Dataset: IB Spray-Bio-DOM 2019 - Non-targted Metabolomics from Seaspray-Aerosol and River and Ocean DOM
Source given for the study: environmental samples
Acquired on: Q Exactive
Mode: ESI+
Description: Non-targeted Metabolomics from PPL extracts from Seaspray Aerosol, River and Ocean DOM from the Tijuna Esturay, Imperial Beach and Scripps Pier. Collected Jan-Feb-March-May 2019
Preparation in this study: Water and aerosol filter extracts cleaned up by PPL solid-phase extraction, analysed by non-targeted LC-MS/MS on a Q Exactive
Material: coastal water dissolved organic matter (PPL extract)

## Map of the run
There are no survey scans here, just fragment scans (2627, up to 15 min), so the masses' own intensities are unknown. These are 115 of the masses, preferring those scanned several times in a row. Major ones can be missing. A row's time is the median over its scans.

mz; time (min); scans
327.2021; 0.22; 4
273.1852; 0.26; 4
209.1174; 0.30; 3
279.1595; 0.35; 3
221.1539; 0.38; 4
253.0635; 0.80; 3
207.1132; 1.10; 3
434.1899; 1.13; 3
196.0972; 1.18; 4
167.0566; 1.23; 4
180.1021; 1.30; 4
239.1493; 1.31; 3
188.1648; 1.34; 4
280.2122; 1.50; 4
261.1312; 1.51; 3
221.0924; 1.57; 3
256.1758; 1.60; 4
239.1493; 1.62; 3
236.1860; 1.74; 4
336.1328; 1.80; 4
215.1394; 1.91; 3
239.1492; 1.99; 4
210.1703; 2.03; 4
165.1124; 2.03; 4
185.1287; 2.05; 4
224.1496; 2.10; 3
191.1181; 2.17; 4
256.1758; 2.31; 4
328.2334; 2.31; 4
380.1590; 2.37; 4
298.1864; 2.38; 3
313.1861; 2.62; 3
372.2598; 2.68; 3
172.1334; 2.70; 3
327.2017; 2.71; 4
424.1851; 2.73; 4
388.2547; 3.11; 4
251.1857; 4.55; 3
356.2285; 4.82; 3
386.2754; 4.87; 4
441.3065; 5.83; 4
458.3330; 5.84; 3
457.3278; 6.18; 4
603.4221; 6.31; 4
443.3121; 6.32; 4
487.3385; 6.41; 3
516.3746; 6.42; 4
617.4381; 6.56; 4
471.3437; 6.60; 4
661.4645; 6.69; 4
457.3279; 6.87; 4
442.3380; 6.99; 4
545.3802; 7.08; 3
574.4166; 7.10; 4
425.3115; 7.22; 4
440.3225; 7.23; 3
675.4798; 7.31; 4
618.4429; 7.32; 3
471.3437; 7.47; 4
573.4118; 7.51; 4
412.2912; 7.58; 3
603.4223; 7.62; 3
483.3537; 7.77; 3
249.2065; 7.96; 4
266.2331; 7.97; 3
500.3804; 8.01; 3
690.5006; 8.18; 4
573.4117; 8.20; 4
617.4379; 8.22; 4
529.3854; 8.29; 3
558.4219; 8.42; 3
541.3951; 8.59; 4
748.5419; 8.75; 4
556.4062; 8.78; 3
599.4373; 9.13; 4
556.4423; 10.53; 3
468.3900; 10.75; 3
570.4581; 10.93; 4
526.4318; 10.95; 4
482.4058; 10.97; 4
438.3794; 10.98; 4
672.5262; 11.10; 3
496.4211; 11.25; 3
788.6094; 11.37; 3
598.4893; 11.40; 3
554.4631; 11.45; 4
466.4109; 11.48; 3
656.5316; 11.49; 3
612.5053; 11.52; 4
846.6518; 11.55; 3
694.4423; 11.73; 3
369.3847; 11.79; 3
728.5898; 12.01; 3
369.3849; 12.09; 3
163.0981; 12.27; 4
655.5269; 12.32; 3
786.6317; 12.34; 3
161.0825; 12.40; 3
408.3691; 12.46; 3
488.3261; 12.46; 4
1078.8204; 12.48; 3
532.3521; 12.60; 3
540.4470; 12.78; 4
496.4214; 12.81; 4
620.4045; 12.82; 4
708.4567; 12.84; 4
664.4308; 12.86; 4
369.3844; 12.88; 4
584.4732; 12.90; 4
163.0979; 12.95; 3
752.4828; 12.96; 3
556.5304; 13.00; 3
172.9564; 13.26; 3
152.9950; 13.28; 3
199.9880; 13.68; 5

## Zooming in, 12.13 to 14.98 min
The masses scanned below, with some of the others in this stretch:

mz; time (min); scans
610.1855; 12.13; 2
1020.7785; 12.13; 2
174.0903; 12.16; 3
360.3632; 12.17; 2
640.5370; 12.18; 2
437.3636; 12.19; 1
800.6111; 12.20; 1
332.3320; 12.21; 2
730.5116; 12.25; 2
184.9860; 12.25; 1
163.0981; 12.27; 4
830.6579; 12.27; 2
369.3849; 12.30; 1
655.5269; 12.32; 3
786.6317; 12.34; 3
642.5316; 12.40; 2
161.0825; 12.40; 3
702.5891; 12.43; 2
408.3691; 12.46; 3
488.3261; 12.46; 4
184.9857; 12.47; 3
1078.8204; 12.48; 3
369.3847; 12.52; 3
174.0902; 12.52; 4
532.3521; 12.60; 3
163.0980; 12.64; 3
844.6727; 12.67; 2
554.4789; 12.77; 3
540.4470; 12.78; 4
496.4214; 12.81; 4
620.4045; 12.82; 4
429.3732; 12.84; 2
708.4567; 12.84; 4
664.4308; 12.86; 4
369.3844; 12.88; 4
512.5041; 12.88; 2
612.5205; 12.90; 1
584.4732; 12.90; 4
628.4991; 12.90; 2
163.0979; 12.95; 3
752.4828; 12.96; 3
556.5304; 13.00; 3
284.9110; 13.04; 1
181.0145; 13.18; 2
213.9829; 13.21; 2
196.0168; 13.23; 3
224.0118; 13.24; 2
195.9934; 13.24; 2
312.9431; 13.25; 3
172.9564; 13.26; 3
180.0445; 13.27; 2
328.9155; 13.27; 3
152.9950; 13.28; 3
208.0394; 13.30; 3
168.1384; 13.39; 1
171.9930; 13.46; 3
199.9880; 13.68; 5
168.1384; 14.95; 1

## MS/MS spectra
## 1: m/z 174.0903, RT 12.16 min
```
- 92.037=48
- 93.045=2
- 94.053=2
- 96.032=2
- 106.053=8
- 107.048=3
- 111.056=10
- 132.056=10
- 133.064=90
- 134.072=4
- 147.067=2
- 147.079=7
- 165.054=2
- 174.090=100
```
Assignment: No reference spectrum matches. No formula scored well. Fragments with one fitting formula: 132.056 C7H6N3+.

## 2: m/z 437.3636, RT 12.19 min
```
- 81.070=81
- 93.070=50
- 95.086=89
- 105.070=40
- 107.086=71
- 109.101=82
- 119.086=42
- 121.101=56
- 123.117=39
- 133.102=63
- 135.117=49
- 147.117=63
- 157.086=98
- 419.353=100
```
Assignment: Probably MG 24:3, C27H48O4, as [M+H]+.
Peak formulas, by exact mass: 81.070 C6H9+; 93.070 C7H9+; 95.086 C7H11+; 105.070 C8H9+; 107.086 C8H11+; 109.101 C8H13+; 119.086 C9H11+; 121.101 C9H13+; 123.117 C9H15+; 135.117 C10H15+; 147.117 C11H15+; 157.086 C8H13O3+; 419.353 C27H47O3+ (H2O lost)

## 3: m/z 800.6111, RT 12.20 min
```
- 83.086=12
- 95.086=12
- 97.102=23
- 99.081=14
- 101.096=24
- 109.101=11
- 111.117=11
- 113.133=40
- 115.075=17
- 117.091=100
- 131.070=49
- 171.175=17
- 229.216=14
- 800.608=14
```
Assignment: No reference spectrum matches. No formula scored well. Fragments with one fitting formula: 171.175 C11H23O+, 131.070 C6H11O3+, 117.091 C6H13O2+, 115.075 C6H11O2+, 113.133 C8H17+, 111.117 C8H15+, 109.101 C8H13+, 101.096 C6H13O+, 99.081 C6H11O+, 97.102 C7H13+, 95.086 C7H11+, 83.086 C6H11+.

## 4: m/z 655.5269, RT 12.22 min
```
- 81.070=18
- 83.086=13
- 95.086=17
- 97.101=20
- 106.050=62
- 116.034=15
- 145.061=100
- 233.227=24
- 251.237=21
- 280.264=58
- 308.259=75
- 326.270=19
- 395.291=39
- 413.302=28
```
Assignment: Likely formula C37H70N2O7 ([M+H]+, ion C37H71N2O7+).
Peak formulas, by exact mass: 81.070 C6H9+; 83.086 C6H11+; 95.086 C7H11+; 97.101 C7H13+; 106.050 C3H8NO3+; 116.034 C4H6NO3+; 145.061 C5H9N2O3+; 233.227 C17H29+; 251.237 C17H31O+; 280.264 C18H34NO+; 308.259 C19H34NO2+; 326.270 C19H36NO3+; 395.291 C22H39N2O4+; 413.302 C22H41N2O5+

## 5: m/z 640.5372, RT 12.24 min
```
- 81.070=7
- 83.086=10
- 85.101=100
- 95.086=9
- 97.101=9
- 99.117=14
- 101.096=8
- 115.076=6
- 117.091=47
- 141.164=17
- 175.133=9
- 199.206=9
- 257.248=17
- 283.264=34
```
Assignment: Likely formula C34H70O9 ([M+NH4]+, ion C34H74NO9+). Likely class: Organooxygen compounds.
Ranked candidates for C34H70O9 [M+NH4]+: CCCCCCCCCCOCC(C)OCC(C)OCC(C)OCC(C)OCC(C)OCC(C)OCC(C)OCC(C)O (in silico): 15%; CCCCCCCCCCCCOCC(C)OCC(C)OCC(C)OCC(C)OCC(C)OCC(C)OCCOCCO: 4%; not listed: 81%
Peak formulas, by exact mass: 81.070 C6H9+; 83.086 C6H11+; 85.101 C6H13+; 95.086 C7H11+; 97.101 C7H13+; 99.117 C7H15+; 101.096 C6H13O+; 115.076 C6H11O2+; 117.091 C6H13O2+; 141.164 C10H21+; 175.133 C9H19O3+; 199.206 C13H27O+; 257.248 C16H33O2+; 283.264 C18H35O2+

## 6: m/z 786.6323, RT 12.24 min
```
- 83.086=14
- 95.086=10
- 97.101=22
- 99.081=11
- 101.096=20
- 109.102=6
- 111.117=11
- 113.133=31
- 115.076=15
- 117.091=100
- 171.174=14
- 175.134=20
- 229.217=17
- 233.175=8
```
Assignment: Likely formula C41H84O12 ([M+NH4]+, ion C41H88NO12+).
Ranked candidates for C41H84O12 [M+NH4]+: CCCCCCCCOCC(C)OCC(C)OCC(C)OCC(C)OCC(C)OCC(C)OCC(C)OCC(C)OCC(C)OCC(C)OCC(C)O (in silico): 12%; not listed: 88%
Peak formulas, by exact mass: 83.086 C6H11+; 95.086 C7H11+; 97.101 C7H13+; 99.081 C6H11O+; 101.096 C6H13O+; 109.102 C8H13+; 111.117 C8H15+; 113.133 C8H17+; 115.076 C6H11O2+; 117.091 C6H13O2+; 171.174 C11H23O+; 175.134 C9H19O3+; 229.217 C14H29O2+; 233.175 C12H25O4+

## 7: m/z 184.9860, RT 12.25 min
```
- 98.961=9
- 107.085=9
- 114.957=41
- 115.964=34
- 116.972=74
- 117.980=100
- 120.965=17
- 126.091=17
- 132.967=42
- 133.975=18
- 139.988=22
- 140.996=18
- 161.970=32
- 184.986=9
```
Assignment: Reads as inorganic or metal-containing ion.

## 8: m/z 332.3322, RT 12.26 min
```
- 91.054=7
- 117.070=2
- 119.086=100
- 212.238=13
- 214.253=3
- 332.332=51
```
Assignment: Likely dodecyl-[(4-ethylphenyl)methyl]-dimethylazanium, CCCCCCCCCCCC[N+](C)(C)Cc1ccc(CC)cc1 or a close isomer (C23H42N, [M]+). Likely class: Benzene and substituted derivatives.
Peak formulas, by exact mass: 91.054 C7H7+; 119.086 C9H11+; 212.238 C14H30N+; 332.332 C23H42N+ (precursor)

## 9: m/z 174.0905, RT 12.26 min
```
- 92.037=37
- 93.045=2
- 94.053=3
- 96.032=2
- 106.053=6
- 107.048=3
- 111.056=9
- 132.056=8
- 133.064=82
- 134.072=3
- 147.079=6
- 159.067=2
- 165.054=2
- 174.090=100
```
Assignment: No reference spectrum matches. No formula scored well. Fragments with one fitting formula: 132.056 C7H6N3+.

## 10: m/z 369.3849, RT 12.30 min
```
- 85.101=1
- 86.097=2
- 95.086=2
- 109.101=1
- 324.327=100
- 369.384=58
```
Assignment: Likely Stearamidopropyl dimethylamine, CCCCCCCCCCCCCCCCCC(=O)NCCCN(C)C or a close isomer (C23H48N2O, [M+H]+). Likely class: Fatty Acyls.
Peak formulas, by exact mass: 324.327 C21H42NO+ (C2H7N lost); 369.384 C23H49N2O+ (precursor)

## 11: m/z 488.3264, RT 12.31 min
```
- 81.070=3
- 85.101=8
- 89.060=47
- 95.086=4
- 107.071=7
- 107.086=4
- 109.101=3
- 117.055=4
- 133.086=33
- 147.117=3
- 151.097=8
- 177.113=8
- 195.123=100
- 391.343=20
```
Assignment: [M+NH4]+ of C22H46O8S; a weak lead is CCCCCCCCCCCCCCOCCOCCOCCOCCOS(=O)(=O)O or something close to it.
Peak formulas, by exact mass: 85.101 C6H13+; 89.060 C4H9O2+; 107.071 C4H11O3+; 151.097 C6H15O4+; 177.113 C8H17O4+; 195.123 C8H19O5+; 391.343 C22H47O5+ (H3NO3S lost)

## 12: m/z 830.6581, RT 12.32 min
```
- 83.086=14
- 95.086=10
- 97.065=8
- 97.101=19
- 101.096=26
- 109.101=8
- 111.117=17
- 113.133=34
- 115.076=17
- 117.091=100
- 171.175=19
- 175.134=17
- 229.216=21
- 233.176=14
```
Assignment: Likely formula C43H88O13 ([M+NH4]+, ion C43H92NO13+).
Peak formulas, by exact mass: 83.086 C6H11+; 95.086 C7H11+; 97.065 C6H9O+; 97.101 C7H13+; 101.096 C6H13O+; 109.101 C8H13+; 111.117 C8H15+; 113.133 C8H17+; 115.076 C6H11O2+; 117.091 C6H13O2+; 171.175 C11H23O+; 175.134 C9H19O3+; 229.216 C14H29O2+; 233.176 C12H25O4+

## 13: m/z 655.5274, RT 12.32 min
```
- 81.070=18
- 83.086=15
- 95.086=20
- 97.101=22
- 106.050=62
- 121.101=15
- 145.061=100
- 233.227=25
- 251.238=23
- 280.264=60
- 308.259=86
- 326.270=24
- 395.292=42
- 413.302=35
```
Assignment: Likely formula C37H70N2O7 ([M+H]+, ion C37H71N2O7+).
Peak formulas, by exact mass: 81.070 C6H9+; 83.086 C6H11+; 95.086 C7H11+; 97.101 C7H13+; 106.050 C3H8NO3+; 121.101 C9H13+; 145.061 C5H9N2O3+; 233.227 C17H29+; 251.238 C17H31O+; 280.264 C18H34NO+; 308.259 C19H34NO2+; 326.270 C19H36NO3+; 395.292 C22H39N2O4+; 413.302 C22H41N2O5+

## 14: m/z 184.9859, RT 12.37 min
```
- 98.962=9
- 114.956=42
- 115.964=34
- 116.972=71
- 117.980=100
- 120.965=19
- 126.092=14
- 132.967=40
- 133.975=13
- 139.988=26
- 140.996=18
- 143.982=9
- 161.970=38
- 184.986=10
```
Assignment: Reads as inorganic or metal-containing ion.

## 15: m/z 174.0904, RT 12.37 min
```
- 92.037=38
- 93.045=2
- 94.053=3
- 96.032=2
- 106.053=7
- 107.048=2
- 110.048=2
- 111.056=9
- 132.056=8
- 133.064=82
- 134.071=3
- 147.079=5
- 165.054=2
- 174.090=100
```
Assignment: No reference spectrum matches. No formula scored well. Fragments with one fitting formula: 132.056 C7H6N3+.

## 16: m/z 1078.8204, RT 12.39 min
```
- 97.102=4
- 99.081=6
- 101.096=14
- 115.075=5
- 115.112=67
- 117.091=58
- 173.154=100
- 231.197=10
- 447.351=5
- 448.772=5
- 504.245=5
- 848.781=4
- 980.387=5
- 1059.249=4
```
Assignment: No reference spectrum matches. No formula scored well. Fragments with one fitting formula: 173.154 C10H21O2+, 117.091 C6H13O2+, 115.112 C7H15O+, 101.096 C6H13O+, 99.081 C6H11O+.

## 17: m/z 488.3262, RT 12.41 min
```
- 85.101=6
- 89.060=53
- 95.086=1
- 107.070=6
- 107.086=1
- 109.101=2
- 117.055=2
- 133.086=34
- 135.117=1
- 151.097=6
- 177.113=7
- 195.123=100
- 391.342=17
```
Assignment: Likely CCCCCCCCCCCCCCOCCOCCOCCOCCOS(=O)(=O)O or a close isomer (C22H46O8S, [M+NH4]+).
Peak formulas, by exact mass: 85.101 C6H13+; 89.060 C4H9O2+; 107.070 C4H11O3+; 151.097 C6H15O4+; 177.113 C8H17O4+; 195.123 C8H19O5+; 391.342 C22H47O5+ (H3NO3S lost)

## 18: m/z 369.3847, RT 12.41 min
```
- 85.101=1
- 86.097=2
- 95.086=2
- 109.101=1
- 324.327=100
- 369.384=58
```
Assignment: Likely Stearamidopropyl dimethylamine, CCCCCCCCCCCCCCCCCC(=O)NCCCN(C)C or a close isomer (C23H48N2O, [M+H]+). Likely class: Fatty Acyls.
Peak formulas, by exact mass: 324.327 C21H42NO+ (C2H7N lost); 369.384 C23H49N2O+ (precursor)

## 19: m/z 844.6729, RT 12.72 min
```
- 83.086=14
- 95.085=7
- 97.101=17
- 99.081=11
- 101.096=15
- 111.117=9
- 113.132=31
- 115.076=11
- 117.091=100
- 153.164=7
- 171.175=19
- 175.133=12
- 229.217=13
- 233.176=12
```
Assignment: Likely formula C44H90O13 ([M+NH4]+, ion C44H94NO13+). Likely class: Organooxygen compounds.
Ranked candidates for C44H90O13 [M+NH4]+: CCCCCCCCOCC(C)OCC(C)OCC(C)OCC(C)OCC(C)OCC(C)OCC(C)OCC(C)OCC(C)OCC(C)OCC(C)OCC(C)O (in silico): 12%; not listed: 88%
Peak formulas, by exact mass: 83.086 C6H11+; 95.085 C7H11+; 97.101 C7H13+; 99.081 C6H11O+; 101.096 C6H13O+; 111.117 C8H15+; 113.132 C8H17+; 115.076 C6H11O2+; 117.091 C6H13O2+; 153.164 C11H21+; 171.175 C11H23O+; 175.133 C9H19O3+; 229.217 C14H29O2+; 233.176 C12H25O4+

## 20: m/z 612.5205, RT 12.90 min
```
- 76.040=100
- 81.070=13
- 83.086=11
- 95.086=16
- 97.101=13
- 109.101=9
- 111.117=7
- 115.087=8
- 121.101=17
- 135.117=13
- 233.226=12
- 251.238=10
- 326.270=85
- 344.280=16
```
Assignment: Likely CC(C)CCCCCCCCCCCC(O)CC(=O)OC(CCCCCCCCCCCC(C)C)CC(=O)NCC(=O)O or a close isomer (C36H69NO6, [M+H]+). Likely class: Carboxylic acids and derivatives.
Peak formulas, by exact mass: 76.040 C2H6NO2+; 81.070 C6H9+; 83.086 C6H11+; 95.086 C7H11+; 97.101 C7H13+; 109.101 C8H13+; 111.117 C8H15+; 121.101 C9H13+; 135.117 C10H15+; 233.226 C17H29+; 251.238 C17H31O+; 326.270 C19H36NO3+; 344.280 C19H38NO4+

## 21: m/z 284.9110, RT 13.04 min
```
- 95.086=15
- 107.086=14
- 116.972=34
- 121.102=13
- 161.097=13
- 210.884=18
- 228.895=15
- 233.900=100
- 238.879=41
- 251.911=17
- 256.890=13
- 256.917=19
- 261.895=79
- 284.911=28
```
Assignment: Reads as inorganic or metal-containing ion.

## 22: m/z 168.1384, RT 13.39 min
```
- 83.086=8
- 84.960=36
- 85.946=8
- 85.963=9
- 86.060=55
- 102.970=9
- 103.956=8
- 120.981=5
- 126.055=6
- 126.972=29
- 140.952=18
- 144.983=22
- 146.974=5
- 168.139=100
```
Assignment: Likely formula C10H17NO ([M+H]+, ion C10H18NO+).

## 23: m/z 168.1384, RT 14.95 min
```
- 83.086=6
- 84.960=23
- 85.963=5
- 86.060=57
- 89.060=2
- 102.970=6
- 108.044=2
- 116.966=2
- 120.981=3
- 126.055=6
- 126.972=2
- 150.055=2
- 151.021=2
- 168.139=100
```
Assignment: Likely formula C10H17NO ([M+H]+, ion C10H18NO+).
Ranked candidates for C10H17NO [M+H]+: 1-Cyclohexylpyrrolidin-2-one, O=C1CCCN1C1CCCCC1: 12%; not listed: 88%
Peak formulas, by exact mass: 83.086 C6H11+ (C4H7NO lost); 86.060 C4H8NO+ (C6H10 lost); 168.139 C10H18NO+ (precursor)

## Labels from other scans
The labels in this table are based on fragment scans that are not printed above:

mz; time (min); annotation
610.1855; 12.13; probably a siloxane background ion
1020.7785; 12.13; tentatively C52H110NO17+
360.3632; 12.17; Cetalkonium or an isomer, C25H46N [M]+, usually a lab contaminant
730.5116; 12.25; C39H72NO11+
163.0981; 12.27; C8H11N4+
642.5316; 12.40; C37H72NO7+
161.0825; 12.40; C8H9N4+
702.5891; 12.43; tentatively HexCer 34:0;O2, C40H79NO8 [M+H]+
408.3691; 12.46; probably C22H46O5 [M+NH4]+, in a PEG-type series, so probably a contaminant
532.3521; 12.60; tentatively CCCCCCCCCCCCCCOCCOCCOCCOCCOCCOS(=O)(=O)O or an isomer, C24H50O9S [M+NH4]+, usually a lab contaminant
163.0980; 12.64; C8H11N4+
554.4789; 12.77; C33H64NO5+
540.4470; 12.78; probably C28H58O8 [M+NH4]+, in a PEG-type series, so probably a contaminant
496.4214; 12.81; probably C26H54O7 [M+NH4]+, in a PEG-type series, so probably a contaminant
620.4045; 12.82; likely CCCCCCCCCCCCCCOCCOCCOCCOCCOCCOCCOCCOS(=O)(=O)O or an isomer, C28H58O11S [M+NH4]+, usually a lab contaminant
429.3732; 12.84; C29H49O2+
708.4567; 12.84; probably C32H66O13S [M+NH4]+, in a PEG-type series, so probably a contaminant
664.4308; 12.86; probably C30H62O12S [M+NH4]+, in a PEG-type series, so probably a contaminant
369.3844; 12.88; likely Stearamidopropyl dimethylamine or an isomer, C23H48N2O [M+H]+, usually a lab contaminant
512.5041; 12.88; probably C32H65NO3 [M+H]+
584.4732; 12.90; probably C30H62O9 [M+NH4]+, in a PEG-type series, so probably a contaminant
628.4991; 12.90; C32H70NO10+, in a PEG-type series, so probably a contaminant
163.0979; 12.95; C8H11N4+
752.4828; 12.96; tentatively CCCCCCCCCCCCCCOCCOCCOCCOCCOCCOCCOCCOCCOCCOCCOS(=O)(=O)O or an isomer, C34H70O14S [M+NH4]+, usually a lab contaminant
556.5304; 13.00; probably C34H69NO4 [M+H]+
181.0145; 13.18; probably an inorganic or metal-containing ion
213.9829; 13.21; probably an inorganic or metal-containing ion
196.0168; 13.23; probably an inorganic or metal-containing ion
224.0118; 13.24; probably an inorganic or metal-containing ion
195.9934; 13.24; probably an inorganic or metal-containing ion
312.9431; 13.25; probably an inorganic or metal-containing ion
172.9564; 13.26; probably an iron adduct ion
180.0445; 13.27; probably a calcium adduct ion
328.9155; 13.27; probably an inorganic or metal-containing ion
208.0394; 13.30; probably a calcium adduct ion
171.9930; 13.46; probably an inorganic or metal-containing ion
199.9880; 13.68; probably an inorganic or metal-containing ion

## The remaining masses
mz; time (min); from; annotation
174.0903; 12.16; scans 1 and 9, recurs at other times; no label (perhaps background, or a peak's tail)
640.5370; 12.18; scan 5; probably C34H70O9 [M+NH4]+
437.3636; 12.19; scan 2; likely MG 24:3, C27H48O4 [M+H]+
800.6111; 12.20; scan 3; no label
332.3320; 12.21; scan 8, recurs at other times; likely dodecyl-[(4-ethylphenyl)methyl]-dimethylazanium or an isomer, C23H42N [M]+, usually a lab contaminant (perhaps background, or a peak's tail)
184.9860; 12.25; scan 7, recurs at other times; probably an inorganic or metal-containing ion (perhaps background, or a peak's tail)
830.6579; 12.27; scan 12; probably C43H88O13 [M+NH4]+
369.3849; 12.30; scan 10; likely Stearamidopropyl dimethylamine or an isomer, C23H48N2O [M+H]+, usually a lab contaminant
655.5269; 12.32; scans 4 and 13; probably C37H70N2O7 [M+H]+
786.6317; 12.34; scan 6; probably C41H84O12 [M+NH4]+
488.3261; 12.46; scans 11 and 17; likely CCCCCCCCCCCCCCOCCOCCOCCOCCOS(=O)(=O)O or an isomer, C22H46O8S [M+NH4]+, usually a lab contaminant
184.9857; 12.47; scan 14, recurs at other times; probably an inorganic or metal-containing ion (perhaps background, or a peak's tail)
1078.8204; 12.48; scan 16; no label
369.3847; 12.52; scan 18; likely Stearamidopropyl dimethylamine or an isomer, C23H48N2O [M+H]+, usually a lab contaminant
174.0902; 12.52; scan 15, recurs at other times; no label (perhaps background, or a peak's tail)
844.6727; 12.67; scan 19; probably C44H90O13 [M+NH4]+
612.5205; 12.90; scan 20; likely CC(C)CCCCCCCCCCCC(O)CC(=O)OC(CCCCCCCCCCCC(C)C)CC(=O)NCC(=O)O or an isomer, C36H69NO6 [M+H]+
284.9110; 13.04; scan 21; probably an inorganic or metal-containing ion
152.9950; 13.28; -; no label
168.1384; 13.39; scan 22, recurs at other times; probably C10H17NO [M+H]+ (perhaps background, or a peak's tail)
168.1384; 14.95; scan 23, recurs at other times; probably C10H17NO [M+H]+ (perhaps background, or a peak's tail)